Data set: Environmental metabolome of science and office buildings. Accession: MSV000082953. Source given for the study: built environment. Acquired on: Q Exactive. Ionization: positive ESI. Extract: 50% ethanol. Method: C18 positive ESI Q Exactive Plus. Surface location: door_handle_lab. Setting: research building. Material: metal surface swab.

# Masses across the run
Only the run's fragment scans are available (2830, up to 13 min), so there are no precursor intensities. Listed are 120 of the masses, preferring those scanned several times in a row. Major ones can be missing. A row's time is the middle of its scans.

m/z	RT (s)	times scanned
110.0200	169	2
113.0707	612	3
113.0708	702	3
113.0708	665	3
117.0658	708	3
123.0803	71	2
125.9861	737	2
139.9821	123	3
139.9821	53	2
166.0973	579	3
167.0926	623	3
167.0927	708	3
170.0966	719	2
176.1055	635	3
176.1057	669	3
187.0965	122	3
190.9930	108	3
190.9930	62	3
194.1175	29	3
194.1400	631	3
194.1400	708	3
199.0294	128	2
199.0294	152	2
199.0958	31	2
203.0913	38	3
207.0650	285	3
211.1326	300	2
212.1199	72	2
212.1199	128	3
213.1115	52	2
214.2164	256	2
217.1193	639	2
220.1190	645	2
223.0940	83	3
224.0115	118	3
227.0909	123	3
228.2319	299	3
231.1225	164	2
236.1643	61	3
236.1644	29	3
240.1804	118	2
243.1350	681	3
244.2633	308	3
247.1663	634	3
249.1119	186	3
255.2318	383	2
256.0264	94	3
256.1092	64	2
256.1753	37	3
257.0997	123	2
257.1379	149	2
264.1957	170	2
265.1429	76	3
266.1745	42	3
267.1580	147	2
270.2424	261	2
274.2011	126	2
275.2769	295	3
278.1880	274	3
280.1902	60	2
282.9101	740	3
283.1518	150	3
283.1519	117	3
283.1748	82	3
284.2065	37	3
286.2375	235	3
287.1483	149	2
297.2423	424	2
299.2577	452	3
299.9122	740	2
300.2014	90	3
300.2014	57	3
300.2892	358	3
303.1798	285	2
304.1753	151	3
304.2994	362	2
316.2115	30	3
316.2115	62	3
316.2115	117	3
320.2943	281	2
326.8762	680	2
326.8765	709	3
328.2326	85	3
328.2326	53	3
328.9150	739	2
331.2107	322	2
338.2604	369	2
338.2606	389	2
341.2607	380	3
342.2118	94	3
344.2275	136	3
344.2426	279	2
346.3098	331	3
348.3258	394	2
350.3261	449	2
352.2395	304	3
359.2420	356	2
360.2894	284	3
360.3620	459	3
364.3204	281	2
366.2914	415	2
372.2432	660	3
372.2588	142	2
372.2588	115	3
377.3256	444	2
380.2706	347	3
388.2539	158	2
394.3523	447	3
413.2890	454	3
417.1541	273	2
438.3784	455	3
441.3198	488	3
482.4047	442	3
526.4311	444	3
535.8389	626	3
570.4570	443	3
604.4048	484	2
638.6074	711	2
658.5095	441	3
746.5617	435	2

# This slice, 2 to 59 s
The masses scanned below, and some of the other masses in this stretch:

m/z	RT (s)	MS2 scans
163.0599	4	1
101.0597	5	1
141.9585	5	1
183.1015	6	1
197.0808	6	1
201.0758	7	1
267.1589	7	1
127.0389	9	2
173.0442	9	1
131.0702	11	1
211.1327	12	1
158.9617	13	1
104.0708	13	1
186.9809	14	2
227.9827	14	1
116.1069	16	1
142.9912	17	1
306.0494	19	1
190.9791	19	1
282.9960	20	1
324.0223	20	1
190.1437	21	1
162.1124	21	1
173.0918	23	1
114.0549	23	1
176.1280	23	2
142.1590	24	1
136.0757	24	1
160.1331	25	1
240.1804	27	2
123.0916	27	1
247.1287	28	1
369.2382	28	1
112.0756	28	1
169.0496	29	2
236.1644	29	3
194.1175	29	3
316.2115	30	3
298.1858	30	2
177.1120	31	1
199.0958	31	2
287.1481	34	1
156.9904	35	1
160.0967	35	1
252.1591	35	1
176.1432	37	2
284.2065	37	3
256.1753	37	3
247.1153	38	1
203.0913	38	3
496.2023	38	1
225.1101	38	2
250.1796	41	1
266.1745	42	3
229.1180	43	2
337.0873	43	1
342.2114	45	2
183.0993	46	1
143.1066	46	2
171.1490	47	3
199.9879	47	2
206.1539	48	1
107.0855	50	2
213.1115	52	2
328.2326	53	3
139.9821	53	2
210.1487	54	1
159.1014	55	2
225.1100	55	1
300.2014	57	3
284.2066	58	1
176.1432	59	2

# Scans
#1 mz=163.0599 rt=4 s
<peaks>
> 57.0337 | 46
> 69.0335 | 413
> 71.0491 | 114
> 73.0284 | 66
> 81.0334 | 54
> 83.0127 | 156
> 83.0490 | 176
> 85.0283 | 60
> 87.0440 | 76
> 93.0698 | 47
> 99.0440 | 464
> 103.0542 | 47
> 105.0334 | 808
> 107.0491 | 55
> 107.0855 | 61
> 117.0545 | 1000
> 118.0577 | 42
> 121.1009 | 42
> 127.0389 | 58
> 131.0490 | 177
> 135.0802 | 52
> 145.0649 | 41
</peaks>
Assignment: The ion is C6H11O5+.
Assigned peaks: m/z 57.0337 C3H5O+; m/z 69.0335 C4H5O+ loss of C2H6O4; m/z 71.0491 C4H7O+ loss of C2H4O4; m/z 73.0284 C3H5O2+ loss of C3H6O3; m/z 81.0334 C5H5O+; m/z 83.0127 C4H3O2+; m/z 83.0490 C5H7O+ loss of CH4O4; m/z 85.0283 C4H5O2+ loss of C2H6O3; m/z 87.0440 C4H7O2+ loss of C2H4O3; m/z 99.0440 C5H7O2+ loss of CH2O2 + H2O; m/z 117.0545 C5H9O3+ loss of CH2O2; m/z 127.0389 C6H7O3+ loss of 2 H2O

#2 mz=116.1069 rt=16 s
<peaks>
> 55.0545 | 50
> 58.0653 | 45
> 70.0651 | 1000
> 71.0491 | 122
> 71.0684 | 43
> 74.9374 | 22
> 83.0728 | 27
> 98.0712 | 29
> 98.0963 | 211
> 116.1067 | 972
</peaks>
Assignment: The ion is C6H14NO+.
Assigned peaks: m/z 55.0545 C4H7+ loss of C2H7NO; m/z 58.0653 C3H8N+ loss of C3H6O; m/z 70.0651 C4H8N+ loss of C2H6O; m/z 71.0491 C4H7O+ loss of C2H7N; m/z 98.0963 C6H12N+ loss of H2O; m/z 116.1067 C6H14NO+ precursor

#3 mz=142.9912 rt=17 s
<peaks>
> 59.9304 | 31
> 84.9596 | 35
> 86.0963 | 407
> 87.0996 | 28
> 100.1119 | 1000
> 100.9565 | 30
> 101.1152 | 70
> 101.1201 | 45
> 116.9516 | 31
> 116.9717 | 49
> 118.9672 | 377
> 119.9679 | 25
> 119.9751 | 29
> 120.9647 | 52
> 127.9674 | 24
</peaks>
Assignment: No confident match or formula.

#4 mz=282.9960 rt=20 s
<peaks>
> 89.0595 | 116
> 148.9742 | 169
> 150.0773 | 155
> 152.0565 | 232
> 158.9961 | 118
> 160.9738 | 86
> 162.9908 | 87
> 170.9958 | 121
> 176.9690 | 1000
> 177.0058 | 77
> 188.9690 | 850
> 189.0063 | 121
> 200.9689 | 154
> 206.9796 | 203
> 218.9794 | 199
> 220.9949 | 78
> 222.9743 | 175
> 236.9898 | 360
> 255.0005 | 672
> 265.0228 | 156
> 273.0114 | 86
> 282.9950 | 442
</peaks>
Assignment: Precursor loses CO to 255.0005, CH2O2 to 236.9898, C2H4O2 to 222.9743, CH2O2 + H2O to 218.9794. Tentative formulas, best first: C6H8N2O9P+, score 0.36.

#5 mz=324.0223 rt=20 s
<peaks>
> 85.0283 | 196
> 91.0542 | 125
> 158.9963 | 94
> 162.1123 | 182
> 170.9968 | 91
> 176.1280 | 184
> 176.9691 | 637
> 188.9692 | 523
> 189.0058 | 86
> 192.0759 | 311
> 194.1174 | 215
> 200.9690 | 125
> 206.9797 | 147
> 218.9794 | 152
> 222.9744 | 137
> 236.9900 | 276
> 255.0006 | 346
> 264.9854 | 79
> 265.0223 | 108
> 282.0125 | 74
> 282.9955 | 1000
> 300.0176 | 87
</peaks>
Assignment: Tentative formulas, best first: C8H11N3O9P+, score 0.65. Top candidate: [M+H]+ of C8H10N3O9P. If C8H11N3O9P+: peaks explained: 282.9955 C6H8N2O9P+, 282.0125 C6H9N3O8P+, 265.0223 C7H10N2O7P+, 264.9854 C6H6N2O8P+, 255.0006 C5H8N2O8P+, 236.9900 C5H6N2O7P+, 222.9744 C4H4N2O7P+, 218.9794 C5H4N2O6P+, 206.9797 C4H4N2O6P+, 189.0058 C5H6N2O4P+, 188.9692 C4H2N2O5P+, 176.9691 C3H2N2O5P+, 91.0542 C7H7+, 85.0283 C4H5O2+.

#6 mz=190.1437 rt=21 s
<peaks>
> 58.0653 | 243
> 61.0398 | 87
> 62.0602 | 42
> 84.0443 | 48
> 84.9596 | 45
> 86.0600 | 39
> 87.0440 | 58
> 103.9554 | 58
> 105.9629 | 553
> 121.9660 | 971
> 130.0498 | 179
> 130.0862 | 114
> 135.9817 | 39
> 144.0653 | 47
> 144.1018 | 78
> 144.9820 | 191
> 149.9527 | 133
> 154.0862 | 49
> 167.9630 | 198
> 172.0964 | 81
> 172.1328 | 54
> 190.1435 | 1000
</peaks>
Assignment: Ion formula probably C9H20NO3+. Some main peaks are unassigned, so the spectrum may be mixed.

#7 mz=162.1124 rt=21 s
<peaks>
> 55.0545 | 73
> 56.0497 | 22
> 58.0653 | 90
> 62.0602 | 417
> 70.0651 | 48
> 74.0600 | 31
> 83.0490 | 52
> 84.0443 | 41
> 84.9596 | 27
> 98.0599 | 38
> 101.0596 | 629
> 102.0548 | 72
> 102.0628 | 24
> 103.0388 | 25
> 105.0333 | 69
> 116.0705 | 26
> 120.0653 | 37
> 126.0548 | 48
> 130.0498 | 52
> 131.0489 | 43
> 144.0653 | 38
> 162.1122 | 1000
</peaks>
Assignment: The ion is C7H16NO3+.
Assigned peaks: m/z 55.0545 C4H7+; m/z 58.0653 C3H8N+; m/z 62.0602 C2H8NO+; m/z 70.0651 C4H8N+ loss of C3H8O3; m/z 74.0600 C3H8NO+ loss of C4H8O2; m/z 83.0490 C5H7O+; m/z 84.0443 C4H6NO+; m/z 98.0599 C5H8NO+; m/z 101.0596 C5H9O2+ loss of C2H7NO; m/z 102.0548 C4H8NO2+ loss of C3H8O; m/z 116.0705 C5H10NO2+ loss of C2H6O; m/z 120.0653 C4H10NO3+ loss of C3H6; m/z 162.1122 C7H16NO3+ precursor

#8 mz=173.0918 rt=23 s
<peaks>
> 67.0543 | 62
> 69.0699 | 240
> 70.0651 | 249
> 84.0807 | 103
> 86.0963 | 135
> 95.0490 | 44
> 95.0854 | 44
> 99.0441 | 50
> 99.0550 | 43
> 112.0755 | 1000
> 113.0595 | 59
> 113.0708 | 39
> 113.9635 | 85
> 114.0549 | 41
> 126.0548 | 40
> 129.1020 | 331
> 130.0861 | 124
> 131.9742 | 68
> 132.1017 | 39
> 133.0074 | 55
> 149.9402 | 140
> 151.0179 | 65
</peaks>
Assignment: The ion is C7H13N2O3+.
Assigned peaks: m/z 67.0543 C5H7+; m/z 69.0699 C5H9+; m/z 70.0651 C4H8N+; m/z 84.0807 C5H10N+ loss of C2H3NO3; m/z 86.0963 C5H12N+ loss of C2HNO3; m/z 95.0490 C6H7O+ loss of CH6N2O2; m/z 99.0441 C5H7O2+ loss of C2H6N2O; m/z 99.0550 C4H7N2O+ loss of C3H6O2; m/z 112.0755 C6H10NO+ loss of CH3NO2; m/z 113.0595 C6H9O2+ loss of CH4N2O; m/z 114.0549 C5H8NO2+ loss of C2H5NO; m/z 129.1020 C6H13N2O+ loss of CO2; m/z 130.0861 C6H12NO2+ loss of HNCO

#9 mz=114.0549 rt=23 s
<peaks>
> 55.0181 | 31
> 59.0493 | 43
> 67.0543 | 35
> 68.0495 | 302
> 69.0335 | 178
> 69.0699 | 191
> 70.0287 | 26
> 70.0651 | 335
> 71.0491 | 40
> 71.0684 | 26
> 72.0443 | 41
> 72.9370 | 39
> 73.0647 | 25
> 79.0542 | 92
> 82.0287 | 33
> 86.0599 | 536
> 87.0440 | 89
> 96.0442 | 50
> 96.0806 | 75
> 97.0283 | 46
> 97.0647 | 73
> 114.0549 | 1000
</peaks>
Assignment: The ion is C5H8NO2+.
Assigned peaks: m/z 55.0181 C3H3O+ loss of C2H5NO; m/z 59.0493 C3H7O+ loss of C2HNO; m/z 68.0495 C4H6N+ loss of CH2O2; m/z 69.0335 C4H5O+ loss of CH3NO; m/z 70.0287 C3H4NO+ loss of C2H4O; m/z 70.0651 C4H8N+ loss of CO2; m/z 71.0491 C4H7O+ loss of HNCO; m/z 72.0443 C3H6NO+ loss of C2H2O; m/z 82.0287 C4H4NO+ loss of CH4O; m/z 86.0599 C4H8NO+ loss of CO; m/z 87.0440 C4H7O2+ loss of HCN; m/z 96.0442 C5H6NO+ loss of H2O; m/z 97.0283 C5H5O2+ loss of NH3; m/z 114.0549 C5H8NO2+ precursor

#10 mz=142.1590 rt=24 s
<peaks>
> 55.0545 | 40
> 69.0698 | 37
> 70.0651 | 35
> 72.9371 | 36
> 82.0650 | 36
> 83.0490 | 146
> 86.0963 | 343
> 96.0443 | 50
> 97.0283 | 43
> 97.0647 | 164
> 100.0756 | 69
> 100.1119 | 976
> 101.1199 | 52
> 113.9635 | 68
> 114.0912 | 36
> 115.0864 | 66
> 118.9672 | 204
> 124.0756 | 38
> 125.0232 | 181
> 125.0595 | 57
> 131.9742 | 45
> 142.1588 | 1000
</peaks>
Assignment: The ion is C9H20N+.
Assigned peaks: m/z 55.0545 C4H7+ loss of C5H13N; m/z 86.0963 C5H12N+ loss of C4H8; m/z 100.1119 C6H14N+ loss of C3H6; m/z 142.1588 C9H20N+ precursor

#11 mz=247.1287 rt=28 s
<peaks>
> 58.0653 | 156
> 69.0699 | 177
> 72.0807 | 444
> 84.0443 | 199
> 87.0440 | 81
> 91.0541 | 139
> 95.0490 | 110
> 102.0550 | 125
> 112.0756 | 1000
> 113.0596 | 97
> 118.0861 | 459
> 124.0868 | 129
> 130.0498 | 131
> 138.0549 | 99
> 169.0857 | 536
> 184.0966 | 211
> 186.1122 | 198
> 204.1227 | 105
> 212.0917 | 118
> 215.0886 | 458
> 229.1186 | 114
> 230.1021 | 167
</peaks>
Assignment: Likely formula C10H18N2O5 ([M+H]+, ion C10H19N2O5+).
Possible structures for C10H18N2O5 [M+H]+ (probability): gamma-glutamylvaline, CC(C)C(NC(=O)CCC(N)C(=O)O)C(=O)O, p=0.10; other, p=0.90
Assigned peaks: m/z 58.0653 C3H8N+; m/z 69.0699 C5H9+; m/z 72.0807 C4H10N+; m/z 84.0443 C4H6NO+; m/z 87.0440 C4H7O2+; m/z 91.0541 C7H7+; m/z 95.0490 C6H7O+; m/z 102.0550 C4H8NO2+; m/z 112.0756 C6H10NO+; m/z 113.0596 C6H9O2+; m/z 118.0861 C5H12NO2+; m/z 130.0498 C5H8NO3+; m/z 138.0549 C7H8NO2+; m/z 169.0857 C9H13O3+ loss of CH6N2O2; m/z 184.0966 C9H14NO3+ loss of CH5NO2; m/z 186.1122 C9H16NO3+ loss of CH3NO2; m/z 204.1227 C9H18NO4+ loss of HNCO; m/z 212.0917 C10H14NO4+ loss of H2O + NH3; m/z 229.1186 C10H17N2O4+ loss of H2O; m/z 230.1021 C10H16NO5+ loss of NH3

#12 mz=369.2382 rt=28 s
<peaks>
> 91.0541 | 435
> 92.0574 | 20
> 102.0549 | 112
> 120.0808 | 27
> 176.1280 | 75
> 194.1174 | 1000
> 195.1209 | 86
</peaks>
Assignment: Ion formula probably C19H33N2O5+.
Assigned peaks: m/z 91.0541 C7H7+; m/z 102.0549 C4H8NO2+; m/z 176.1280 C8H18NO3+; m/z 194.1174 C11H16NO2+

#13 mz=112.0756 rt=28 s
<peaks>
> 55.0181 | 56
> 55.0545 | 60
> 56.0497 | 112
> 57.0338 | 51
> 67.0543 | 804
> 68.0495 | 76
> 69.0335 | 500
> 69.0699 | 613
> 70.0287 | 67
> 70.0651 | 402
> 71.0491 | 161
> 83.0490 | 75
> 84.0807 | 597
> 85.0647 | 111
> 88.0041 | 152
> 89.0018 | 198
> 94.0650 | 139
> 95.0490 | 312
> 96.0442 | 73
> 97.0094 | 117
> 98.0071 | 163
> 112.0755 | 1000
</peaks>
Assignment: The ion is C6H10NO+.
Assigned peaks: m/z 55.0181 C3H3O+ loss of C3H7N; m/z 55.0545 C4H7+ loss of C2H3NO; m/z 56.0497 C3H6N+ loss of C3H4O; m/z 57.0338 C3H5O+ loss of C3H5N; m/z 67.0543 C5H7+ loss of CH3NO; m/z 68.0495 C4H6N+ loss of C2H4O; m/z 69.0335 C4H5O+ loss of C2H5N; m/z 69.0699 C5H9+ loss of HNCO; m/z 70.0287 C3H4NO+ loss of C3H6; m/z 70.0651 C4H8N+ loss of C2H2O; m/z 71.0491 C4H7O+ loss of C2H3N; m/z 83.0490 C5H7O+ loss of CH3N; m/z 84.0807 C5H10N+ loss of CO; m/z 85.0647 C5H9O+ loss of HCN; m/z 94.0650 C6H8N+ loss of H2O; m/z 95.0490 C6H7O+ loss of NH3; m/z 96.0442 C5H6NO+ loss of CH4; m/z 112.0755 C6H10NO+ precursor

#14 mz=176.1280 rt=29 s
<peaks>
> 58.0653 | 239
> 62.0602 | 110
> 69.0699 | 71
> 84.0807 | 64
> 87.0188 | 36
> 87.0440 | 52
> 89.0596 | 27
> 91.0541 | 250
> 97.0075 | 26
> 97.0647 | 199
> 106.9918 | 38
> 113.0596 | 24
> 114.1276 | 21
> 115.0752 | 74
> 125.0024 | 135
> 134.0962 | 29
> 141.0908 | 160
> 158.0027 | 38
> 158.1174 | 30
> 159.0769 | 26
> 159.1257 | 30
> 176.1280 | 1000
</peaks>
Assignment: The ion is C8H18NO3+.
Assigned peaks: m/z 58.0653 C3H8N+; m/z 62.0602 C2H8NO+; m/z 69.0699 C5H9+; m/z 84.0807 C5H10N+ loss of C3H8O3; m/z 87.0440 C4H7O2+ loss of C4H11NO; m/z 89.0596 C4H9O2+ loss of C4H9NO; m/z 91.0541 C7H7+; m/z 97.0647 C6H9O+; m/z 113.0596 C6H9O2+; m/z 114.1276 C7H16N+ loss of CH2O3; m/z 115.0752 C6H11O2+ loss of C2H7NO; m/z 141.0908 C8H13O2+ loss of H2O + NH3; m/z 158.1174 C8H16NO2+ loss of H2O; m/z 176.1280 C8H18NO3+ precursor

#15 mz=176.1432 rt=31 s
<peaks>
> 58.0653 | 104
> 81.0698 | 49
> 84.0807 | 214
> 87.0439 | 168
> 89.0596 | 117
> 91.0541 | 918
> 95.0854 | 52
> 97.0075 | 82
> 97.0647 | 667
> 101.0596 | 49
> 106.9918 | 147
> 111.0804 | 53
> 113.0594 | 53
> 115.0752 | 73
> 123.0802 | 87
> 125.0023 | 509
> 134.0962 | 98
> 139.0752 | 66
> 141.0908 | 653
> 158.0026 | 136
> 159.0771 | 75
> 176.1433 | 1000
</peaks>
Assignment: Precursor loses C3H6 to 134.0962. Fragments with one fitting formula: 134.0962 C9H12N+, 95.0854 C7H11+, 91.0541 C7H7+, 84.0807 C5H10N+, 81.0698 C6H9+, 58.0653 C3H8N+. Possible markers: 91.0541 (benzyl or tropylium), 84.0807 (lysine or pipecolate immonium).

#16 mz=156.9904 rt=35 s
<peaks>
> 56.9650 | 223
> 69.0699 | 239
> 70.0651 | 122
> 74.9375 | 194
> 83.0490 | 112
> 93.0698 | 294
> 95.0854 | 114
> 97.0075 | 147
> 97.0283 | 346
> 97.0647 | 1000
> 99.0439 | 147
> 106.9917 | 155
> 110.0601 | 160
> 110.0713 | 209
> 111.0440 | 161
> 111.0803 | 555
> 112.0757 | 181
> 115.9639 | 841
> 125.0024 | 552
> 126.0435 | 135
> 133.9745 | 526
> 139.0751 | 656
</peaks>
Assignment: No annotation.

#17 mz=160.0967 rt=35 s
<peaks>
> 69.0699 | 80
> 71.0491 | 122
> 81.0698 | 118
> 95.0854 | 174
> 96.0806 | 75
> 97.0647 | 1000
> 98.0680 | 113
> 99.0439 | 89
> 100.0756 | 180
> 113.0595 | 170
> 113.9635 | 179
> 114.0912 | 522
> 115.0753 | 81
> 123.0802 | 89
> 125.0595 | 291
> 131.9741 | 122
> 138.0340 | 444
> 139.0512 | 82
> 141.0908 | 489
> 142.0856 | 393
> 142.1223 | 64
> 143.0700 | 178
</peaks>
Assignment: The ion is C7H14NO3+.
Assigned peaks: m/z 69.0699 C5H9+ loss of C2H5NO3; m/z 71.0491 C4H7O+ loss of C3H7NO2; m/z 81.0698 C6H9+ loss of CH5NO3; m/z 97.0647 C6H9O+ loss of CH5NO2; m/z 99.0439 C5H7O2+ loss of C2H7NO; m/z 113.0595 C6H9O2+ loss of CH5NO; m/z 115.0753 C6H11O2+ loss of CH3NO; m/z 125.0595 C7H9O2+ loss of H2O + NH3; m/z 143.0700 C7H11O3+ loss of NH3

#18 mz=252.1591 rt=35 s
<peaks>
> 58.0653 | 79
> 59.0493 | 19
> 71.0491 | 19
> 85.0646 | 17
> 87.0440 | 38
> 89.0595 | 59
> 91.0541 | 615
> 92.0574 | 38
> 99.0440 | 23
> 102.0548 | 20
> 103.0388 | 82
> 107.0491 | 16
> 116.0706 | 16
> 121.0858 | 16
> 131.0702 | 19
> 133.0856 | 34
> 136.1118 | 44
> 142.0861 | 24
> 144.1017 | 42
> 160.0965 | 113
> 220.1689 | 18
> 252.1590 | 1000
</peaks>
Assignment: The ion is C14H22NO3+.
Assigned peaks: m/z 58.0653 C3H8N+; m/z 87.0440 C4H7O2+; m/z 91.0541 C7H7+; m/z 103.0388 C4H7O3+; m/z 136.1118 C9H14N+; m/z 144.1017 C7H14NO2+; m/z 160.0965 C7H14NO3+ loss of C7H8; m/z 252.1590 C14H22NO3+ precursor

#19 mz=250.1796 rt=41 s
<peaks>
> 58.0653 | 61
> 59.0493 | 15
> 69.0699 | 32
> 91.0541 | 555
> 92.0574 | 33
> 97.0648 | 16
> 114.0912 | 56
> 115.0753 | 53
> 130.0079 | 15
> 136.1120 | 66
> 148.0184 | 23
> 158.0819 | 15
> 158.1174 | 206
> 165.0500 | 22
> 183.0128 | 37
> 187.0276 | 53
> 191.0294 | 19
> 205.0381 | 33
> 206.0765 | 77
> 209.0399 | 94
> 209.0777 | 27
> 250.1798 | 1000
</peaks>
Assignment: Ion formula probably C15H24NO2+. This scan alone may not settle the call.
Assigned peaks: m/z 58.0653 C3H8N+; m/z 69.0699 C5H9+; m/z 91.0541 C7H7+; m/z 114.0912 C6H12NO+; m/z 115.0753 C6H11O2+; m/z 136.1120 C9H14N+; m/z 158.1174 C8H16NO2+ loss of C7H8; m/z 250.1798 C15H24NO2+ precursor

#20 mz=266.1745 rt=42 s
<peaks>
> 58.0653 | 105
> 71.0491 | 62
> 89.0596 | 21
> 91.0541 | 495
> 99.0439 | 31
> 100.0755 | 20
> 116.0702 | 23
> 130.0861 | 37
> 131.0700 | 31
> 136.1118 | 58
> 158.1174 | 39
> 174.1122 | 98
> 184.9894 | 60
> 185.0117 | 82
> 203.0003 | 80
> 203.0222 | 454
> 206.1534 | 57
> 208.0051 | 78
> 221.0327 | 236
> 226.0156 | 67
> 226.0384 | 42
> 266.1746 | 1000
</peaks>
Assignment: The ion is C15H24NO3+.

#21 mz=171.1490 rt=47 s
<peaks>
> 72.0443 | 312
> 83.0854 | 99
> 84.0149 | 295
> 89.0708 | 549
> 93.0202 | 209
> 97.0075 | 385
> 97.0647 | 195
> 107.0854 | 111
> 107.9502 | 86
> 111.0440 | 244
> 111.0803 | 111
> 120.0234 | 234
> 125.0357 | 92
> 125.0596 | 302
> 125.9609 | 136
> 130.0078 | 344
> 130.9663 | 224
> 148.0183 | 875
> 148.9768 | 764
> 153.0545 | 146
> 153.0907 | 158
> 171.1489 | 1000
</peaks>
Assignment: The ion is C9H19N2O+. This scan alone may not settle the call. Some main peaks are unassigned, so the spectrum may be mixed.

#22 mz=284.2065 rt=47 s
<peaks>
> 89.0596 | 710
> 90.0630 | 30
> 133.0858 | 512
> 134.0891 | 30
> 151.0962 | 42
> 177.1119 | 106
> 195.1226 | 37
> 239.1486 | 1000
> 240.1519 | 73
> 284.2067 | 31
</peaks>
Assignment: [M+NH4]+ of C12H26O6; best candidate, uncertain: 3,6,9,12,15-Pentaoxaheptadecan-1-ol, CCOCCOCCOCCOCCOCCO.
Possible structures for C12H26O6 [M+NH4]+ (probability): 3,6,9,12,15-Pentaoxaheptadecan-1-ol, CCOCCOCCOCCOCCOCCO, p=0.55; other, p=0.45
Assigned peaks: m/z 89.0596 C4H9O2+; m/z 133.0858 C6H13O3+; m/z 151.0962 C6H15O4+; m/z 239.1486 C10H23O6+ loss of C2H7N; m/z 284.2067 C12H30NO6+ precursor

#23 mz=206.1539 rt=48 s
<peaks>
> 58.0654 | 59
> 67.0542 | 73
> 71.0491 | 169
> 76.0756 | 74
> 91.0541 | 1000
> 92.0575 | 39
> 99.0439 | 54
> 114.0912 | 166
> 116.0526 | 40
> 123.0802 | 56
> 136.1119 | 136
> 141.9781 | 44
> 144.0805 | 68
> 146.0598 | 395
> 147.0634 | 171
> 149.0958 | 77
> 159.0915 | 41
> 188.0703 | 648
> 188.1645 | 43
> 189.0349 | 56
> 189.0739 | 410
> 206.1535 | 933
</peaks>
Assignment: Likely formula C13H19NO ([M+H]+, ion C13H20NO+).

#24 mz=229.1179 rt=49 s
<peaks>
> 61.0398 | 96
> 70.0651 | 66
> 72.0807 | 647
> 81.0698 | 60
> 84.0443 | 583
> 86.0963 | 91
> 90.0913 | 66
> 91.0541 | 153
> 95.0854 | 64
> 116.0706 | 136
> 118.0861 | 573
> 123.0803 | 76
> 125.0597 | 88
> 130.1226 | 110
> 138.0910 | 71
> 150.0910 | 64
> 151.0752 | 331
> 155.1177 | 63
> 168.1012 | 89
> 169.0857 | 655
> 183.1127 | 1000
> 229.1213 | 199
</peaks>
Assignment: The ion is C10H17N2O4+. Likely class: Carboxylic acids and derivatives.
Assigned peaks: m/z 70.0651 C4H8N+; m/z 72.0807 C4H10N+; m/z 81.0698 C6H9+; m/z 84.0443 C4H6NO+; m/z 86.0963 C5H12N+; m/z 90.0913 C4H12NO+; m/z 91.0541 C7H7+; m/z 95.0854 C7H11+; m/z 116.0706 C5H10NO2+; m/z 118.0861 C5H12NO2+; m/z 123.0803 C8H11O+; m/z 125.0597 C7H9O2+; m/z 130.1226 C7H16NO+ loss of C3HNO3; m/z 138.0910 C8H12NO+ loss of C2H5NO3; m/z 150.0910 C9H12NO+ loss of CH5NO3; m/z 151.0752 C9H11O2+ loss of CH6N2O2; m/z 155.1177 C8H15N2O+ loss of C2H2O3; m/z 168.1012 C9H14NO2+ loss of CH3NO2; m/z 169.0857 C9H13O3+ loss of CH4N2O; m/z 183.1127 C9H15N2O2+ loss of CH2O2

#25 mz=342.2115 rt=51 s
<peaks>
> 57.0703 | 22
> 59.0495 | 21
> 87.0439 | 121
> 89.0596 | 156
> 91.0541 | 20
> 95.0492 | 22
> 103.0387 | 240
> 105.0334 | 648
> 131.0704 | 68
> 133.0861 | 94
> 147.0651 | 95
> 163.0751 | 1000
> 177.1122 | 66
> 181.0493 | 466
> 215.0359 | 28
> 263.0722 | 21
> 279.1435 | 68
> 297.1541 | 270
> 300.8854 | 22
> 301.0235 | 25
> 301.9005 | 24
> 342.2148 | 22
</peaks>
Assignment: Likely formula C14H28O8 ([M+NH4]+, ion C14H32NO8+).
Possible structures for C14H28O8 [M+NH4]+ (probability): CCOC(=O)COCCOCCOCCOCCOCCO, p=0.12; other, p=0.88
Assigned peaks: m/z 87.0439 C4H7O2+; m/z 89.0596 C4H9O2+; m/z 103.0387 C4H7O3+; m/z 105.0334 C7H5O+; m/z 131.0704 C6H11O3+; m/z 133.0861 C6H13O3+; m/z 147.0651 C6H11O4+; m/z 163.0751 C10H11O2+; m/z 177.1122 C8H17O4+; m/z 181.0493 C9H9O4+; m/z 279.1435 C12H23O7+; m/z 297.1541 C12H25O8+ loss of C2H7N; m/z 342.2148 C14H32NO8+ precursor

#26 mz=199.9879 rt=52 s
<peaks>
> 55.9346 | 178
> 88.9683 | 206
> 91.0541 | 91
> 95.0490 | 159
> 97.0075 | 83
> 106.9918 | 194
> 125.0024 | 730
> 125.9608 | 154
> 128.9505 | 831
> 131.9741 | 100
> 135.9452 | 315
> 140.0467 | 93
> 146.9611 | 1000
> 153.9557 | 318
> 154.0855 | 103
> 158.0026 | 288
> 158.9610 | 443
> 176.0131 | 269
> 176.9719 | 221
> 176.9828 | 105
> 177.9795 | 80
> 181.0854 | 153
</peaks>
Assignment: Likely iron adduct ion: FeC5H8N2O3+.

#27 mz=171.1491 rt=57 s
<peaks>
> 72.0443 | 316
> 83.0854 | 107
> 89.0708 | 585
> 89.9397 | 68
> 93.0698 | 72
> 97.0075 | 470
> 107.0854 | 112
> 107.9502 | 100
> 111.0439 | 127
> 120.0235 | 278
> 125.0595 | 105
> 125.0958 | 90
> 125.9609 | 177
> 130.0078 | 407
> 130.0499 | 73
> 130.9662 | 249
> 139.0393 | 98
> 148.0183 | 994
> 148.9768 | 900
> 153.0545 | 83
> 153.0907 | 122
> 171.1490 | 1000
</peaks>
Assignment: Ion formula probably C9H19N2O+. This scan alone may not settle the call. Some main peaks are unassigned, so the spectrum may be mixed.

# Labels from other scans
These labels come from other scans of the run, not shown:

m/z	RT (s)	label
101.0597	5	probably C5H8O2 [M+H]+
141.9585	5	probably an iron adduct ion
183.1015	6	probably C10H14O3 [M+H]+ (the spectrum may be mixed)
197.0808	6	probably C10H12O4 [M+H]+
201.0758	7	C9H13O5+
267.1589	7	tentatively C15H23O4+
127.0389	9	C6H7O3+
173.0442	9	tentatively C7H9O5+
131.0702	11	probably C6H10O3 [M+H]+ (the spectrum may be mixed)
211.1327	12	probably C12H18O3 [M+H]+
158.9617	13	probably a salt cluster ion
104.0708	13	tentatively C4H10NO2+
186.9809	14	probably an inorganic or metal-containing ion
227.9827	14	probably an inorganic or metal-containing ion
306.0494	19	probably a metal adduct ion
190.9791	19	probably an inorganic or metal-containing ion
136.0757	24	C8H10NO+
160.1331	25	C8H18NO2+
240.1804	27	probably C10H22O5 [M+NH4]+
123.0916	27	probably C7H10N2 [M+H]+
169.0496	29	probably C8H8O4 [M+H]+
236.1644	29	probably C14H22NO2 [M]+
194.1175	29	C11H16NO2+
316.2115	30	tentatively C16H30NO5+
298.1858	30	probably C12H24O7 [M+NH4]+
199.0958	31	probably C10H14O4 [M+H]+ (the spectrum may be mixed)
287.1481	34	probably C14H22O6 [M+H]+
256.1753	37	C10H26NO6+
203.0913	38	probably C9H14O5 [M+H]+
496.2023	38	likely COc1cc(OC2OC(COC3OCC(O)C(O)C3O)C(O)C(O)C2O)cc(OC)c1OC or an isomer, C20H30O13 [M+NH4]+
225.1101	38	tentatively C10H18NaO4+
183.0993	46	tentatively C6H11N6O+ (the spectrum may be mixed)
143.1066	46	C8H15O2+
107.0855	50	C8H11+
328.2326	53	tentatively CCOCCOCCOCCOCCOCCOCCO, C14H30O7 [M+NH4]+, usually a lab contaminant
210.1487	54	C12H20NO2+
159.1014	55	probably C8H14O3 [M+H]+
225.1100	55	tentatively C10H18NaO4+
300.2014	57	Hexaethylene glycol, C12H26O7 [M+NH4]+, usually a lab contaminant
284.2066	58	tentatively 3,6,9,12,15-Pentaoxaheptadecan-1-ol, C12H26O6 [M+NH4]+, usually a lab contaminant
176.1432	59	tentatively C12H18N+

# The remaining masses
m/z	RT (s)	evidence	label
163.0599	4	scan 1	C6H11O5+
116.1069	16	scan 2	C6H14NO+
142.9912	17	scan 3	unassigned
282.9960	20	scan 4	unassigned
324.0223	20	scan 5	unassigned
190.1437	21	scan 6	tentatively C9H20NO3+ (the spectrum may be mixed)
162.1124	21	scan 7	C7H16NO3+
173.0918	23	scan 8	C7H13N2O3+
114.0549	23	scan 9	C5H8NO2+
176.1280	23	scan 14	C8H18NO3+
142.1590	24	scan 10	C9H20N+
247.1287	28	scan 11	probably C10H18N2O5 [M+H]+
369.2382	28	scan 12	tentatively C19H33N2O5+
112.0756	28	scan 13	C6H10NO+
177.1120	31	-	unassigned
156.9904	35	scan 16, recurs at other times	unassigned (perhaps background, or a peak's tail)
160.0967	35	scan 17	C7H14NO3+
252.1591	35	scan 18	C14H22NO3+
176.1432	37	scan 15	unassigned
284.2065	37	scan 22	tentatively 3,6,9,12,15-Pentaoxaheptadecan-1-ol, C12H26O6 [M+NH4]+, usually a lab contaminant
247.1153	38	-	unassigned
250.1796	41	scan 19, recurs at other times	tentatively C15H24NO2+ (perhaps background, or a peak's tail)
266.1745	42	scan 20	probably C15H24NO3+
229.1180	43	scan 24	C10H17N2O4+
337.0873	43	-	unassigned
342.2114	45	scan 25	probably C14H28O8 [M+NH4]+
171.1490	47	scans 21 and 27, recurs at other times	probably C9H19N2O+ (the spectrum may be mixed) (perhaps background, or a peak's tail)
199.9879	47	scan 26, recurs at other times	probably an iron adduct ion (perhaps background, or a peak's tail)
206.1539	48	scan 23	probably C13H19NO [M+H]+
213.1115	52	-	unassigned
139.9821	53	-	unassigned